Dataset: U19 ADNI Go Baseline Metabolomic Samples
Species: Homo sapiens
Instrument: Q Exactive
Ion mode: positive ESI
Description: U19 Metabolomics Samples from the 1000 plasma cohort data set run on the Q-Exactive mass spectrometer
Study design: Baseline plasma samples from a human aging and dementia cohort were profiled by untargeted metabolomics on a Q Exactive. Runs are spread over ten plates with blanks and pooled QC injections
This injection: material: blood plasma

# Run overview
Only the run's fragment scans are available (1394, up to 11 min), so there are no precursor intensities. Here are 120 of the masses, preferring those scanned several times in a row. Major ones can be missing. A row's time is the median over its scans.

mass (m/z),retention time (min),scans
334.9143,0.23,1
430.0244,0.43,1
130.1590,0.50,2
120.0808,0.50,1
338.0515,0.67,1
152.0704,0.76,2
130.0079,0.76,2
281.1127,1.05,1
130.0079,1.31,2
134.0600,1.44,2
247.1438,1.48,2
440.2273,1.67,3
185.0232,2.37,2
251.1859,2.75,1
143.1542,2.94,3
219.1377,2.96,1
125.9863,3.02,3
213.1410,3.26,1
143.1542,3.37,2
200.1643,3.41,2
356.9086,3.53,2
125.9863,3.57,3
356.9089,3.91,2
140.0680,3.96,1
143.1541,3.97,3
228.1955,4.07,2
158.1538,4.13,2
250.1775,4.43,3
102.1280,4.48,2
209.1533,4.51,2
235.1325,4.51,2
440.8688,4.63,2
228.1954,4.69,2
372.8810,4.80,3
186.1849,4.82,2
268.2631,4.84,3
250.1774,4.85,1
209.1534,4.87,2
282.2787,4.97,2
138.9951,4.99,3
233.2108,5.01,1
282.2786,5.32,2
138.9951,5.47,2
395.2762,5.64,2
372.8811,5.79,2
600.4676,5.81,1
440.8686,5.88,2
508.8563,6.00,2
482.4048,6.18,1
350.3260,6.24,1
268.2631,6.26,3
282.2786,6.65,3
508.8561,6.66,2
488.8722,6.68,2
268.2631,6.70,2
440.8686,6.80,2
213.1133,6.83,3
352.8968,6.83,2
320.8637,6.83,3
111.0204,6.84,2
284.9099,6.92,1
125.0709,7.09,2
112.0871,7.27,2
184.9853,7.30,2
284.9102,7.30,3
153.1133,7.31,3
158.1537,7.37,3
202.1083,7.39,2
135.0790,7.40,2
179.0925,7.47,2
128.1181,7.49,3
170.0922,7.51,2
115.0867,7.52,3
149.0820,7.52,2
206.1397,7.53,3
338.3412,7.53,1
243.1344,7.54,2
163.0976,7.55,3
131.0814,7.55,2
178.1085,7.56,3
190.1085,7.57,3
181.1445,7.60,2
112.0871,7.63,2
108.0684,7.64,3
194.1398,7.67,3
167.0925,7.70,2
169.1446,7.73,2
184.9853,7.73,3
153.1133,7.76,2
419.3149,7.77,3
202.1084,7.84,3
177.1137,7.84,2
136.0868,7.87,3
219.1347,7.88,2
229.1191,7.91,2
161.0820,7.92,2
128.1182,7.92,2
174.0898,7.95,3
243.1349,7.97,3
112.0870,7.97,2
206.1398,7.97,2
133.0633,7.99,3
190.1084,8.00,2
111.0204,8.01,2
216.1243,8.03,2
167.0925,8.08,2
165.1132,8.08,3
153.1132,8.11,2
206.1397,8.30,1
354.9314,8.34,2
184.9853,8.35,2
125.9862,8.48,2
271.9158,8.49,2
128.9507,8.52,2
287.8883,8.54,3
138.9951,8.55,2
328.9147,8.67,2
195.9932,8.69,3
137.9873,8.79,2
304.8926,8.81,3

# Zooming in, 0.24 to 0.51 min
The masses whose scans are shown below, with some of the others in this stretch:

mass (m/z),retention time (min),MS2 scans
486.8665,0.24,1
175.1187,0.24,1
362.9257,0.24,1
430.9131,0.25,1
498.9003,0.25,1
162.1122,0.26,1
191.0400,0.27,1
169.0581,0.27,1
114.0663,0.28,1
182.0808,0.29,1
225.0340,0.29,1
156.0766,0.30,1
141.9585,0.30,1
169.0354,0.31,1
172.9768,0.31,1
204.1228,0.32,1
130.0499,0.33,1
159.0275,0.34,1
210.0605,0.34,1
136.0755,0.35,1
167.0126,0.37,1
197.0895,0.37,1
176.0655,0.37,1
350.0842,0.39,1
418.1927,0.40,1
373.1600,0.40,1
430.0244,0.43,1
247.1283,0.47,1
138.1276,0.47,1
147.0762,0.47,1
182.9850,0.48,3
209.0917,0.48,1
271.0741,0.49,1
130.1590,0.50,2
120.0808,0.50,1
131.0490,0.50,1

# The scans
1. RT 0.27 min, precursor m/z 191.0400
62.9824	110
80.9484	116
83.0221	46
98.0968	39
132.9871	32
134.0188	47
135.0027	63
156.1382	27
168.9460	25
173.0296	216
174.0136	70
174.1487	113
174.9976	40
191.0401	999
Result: Neutral losses: NH3 to 174.0136, H2O to 173.0296. No confident formula. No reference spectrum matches.

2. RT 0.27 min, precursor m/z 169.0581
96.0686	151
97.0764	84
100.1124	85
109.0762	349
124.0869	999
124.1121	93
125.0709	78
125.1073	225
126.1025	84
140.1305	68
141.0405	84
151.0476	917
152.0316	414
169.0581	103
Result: Ion formula C5H10N2NaO3+; adduct and structure open.

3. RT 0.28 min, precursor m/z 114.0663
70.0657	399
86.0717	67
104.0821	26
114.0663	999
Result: Ion formula C4H8N3O+; adduct and structure open.

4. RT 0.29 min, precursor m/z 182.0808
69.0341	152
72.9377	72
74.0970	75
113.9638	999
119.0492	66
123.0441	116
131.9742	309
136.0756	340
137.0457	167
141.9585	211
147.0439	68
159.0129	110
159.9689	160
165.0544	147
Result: Ion formula C9H12NO3+; adduct and structure open. Some main peaks are unassigned, so the spectrum may be mixed.

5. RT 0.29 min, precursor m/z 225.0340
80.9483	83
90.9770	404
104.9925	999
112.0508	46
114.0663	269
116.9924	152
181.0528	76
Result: Candidate ion formulas, none certain: C7H14O4PS+, score 0.19. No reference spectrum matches.

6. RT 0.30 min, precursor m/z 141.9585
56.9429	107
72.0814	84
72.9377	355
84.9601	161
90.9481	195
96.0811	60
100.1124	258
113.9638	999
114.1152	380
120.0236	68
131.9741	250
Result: Likely inorganic or metal-containing ion.

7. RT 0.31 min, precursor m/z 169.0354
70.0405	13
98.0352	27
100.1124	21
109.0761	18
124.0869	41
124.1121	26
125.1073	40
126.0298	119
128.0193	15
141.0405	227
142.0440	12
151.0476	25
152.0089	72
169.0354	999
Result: Likely Uric acid, O=c1[nH]c(=O)c2[nH]c(O)nc2[nH]1 (C5H4N4O3, [M+H]+).
Possible structures for C5H4N4O3 [M+H]+ (probability): Uric acid, O=c1[nH]c(=O)c2[nH]c(O)nc2[nH]1 0.83; 2,4-dihydro-1H-pyrazolo[4,3-d]pyrimidine-3,5,7-trione, O=c1[nH]c(=O)c2[nH][nH]c(=O)c2[nH]1 0.04; other 0.13
Peak formulas, by exact mass: m/z 169.0354 precursor; m/z 141.0405 C4H5N4O2+ (loss of CO); m/z 126.0298 C4H4N3O2+ (loss of HNCO); m/z 98.0352 C3H4N3O+ (loss of C2HNO2)

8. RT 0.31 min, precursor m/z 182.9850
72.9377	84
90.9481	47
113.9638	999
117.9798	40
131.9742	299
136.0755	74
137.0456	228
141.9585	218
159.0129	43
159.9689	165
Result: Likely inorganic or metal-containing ion.

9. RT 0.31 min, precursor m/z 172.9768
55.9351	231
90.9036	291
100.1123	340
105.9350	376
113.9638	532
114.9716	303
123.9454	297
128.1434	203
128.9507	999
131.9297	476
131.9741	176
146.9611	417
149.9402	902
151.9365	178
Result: Likely inorganic or metal-containing ion.

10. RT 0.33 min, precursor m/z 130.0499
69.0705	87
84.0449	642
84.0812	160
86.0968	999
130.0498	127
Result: Ion formula C5H8NO3+; adduct and structure open. Some main peaks are unassigned, so the spectrum may be mixed.

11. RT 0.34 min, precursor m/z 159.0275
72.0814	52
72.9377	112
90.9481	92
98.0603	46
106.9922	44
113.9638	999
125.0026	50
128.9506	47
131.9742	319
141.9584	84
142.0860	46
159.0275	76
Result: Likely inorganic or metal-containing ion. A better scan would help confirm this.

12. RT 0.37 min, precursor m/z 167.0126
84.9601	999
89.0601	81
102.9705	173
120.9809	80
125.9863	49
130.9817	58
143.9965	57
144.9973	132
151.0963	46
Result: Likely inorganic or metal-containing ion.

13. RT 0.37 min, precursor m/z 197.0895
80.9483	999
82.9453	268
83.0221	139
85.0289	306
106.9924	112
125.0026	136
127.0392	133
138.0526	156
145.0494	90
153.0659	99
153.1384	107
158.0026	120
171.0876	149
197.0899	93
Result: Ion formula C7H14N2NaO3+; adduct and structure open. Another ion of the same compound would help confirm this. Some main peaks are unassigned, so the spectrum may be mixed.

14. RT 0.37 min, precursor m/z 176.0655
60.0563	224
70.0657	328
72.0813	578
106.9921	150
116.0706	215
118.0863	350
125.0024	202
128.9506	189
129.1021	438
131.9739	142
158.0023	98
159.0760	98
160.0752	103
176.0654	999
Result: No confident formula. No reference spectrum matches.

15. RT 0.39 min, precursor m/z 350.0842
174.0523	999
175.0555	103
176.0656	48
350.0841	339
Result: Likely Acetaminophen glucuronide, CC(=O)Nc1ccc(OC2OC(C(=O)O)C(O)C(O)C2O)cc1 or a close isomer (C14H17NO8, [M+Na]+).
Peak formulas, by exact mass: m/z 350.0841 precursor; m/z 174.0523 C8H9NNaO2+

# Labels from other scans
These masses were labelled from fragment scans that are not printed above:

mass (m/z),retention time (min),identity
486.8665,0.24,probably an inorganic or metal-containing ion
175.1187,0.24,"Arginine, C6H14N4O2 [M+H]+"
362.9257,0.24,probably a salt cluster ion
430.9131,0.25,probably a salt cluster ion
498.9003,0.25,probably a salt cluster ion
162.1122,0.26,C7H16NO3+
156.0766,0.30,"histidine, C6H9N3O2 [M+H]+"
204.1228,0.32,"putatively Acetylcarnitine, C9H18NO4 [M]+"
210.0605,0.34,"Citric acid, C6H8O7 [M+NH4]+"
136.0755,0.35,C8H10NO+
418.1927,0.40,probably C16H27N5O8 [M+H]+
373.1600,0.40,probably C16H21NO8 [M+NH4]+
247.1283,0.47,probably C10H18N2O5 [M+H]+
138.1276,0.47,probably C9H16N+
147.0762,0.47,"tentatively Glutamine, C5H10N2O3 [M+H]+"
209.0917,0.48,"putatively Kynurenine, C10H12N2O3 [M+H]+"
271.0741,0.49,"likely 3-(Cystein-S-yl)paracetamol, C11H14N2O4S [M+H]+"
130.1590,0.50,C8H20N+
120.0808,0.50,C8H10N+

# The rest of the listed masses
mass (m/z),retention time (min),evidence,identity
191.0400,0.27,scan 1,unknown
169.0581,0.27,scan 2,probably C5H10N2NaO3+
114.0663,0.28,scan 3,probably C4H8N3O+
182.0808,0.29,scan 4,probably C9H12NO3+ (the spectrum may be mixed)
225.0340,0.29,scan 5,unknown
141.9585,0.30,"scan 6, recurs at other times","probably an inorganic or metal-containing ion (perhaps background, or a peak's tail)"
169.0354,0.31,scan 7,"likely Uric acid, C5H4N4O3 [M+H]+"
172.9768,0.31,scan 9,probably an inorganic or metal-containing ion
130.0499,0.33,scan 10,probably C5H8NO3+ (the spectrum may be mixed)
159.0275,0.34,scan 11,probably an inorganic or metal-containing ion
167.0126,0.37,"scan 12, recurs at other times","probably an inorganic or metal-containing ion (perhaps background, or a peak's tail)"
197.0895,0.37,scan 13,probably C7H14N2NaO3+ (the spectrum may be mixed)
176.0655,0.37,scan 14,unknown
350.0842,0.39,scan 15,"likely Acetaminophen glucuronide or an isomer, C14H17NO8 [M+Na]+"
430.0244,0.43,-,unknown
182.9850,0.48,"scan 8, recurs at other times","probably an inorganic or metal-containing ion (perhaps background, or a peak's tail)"
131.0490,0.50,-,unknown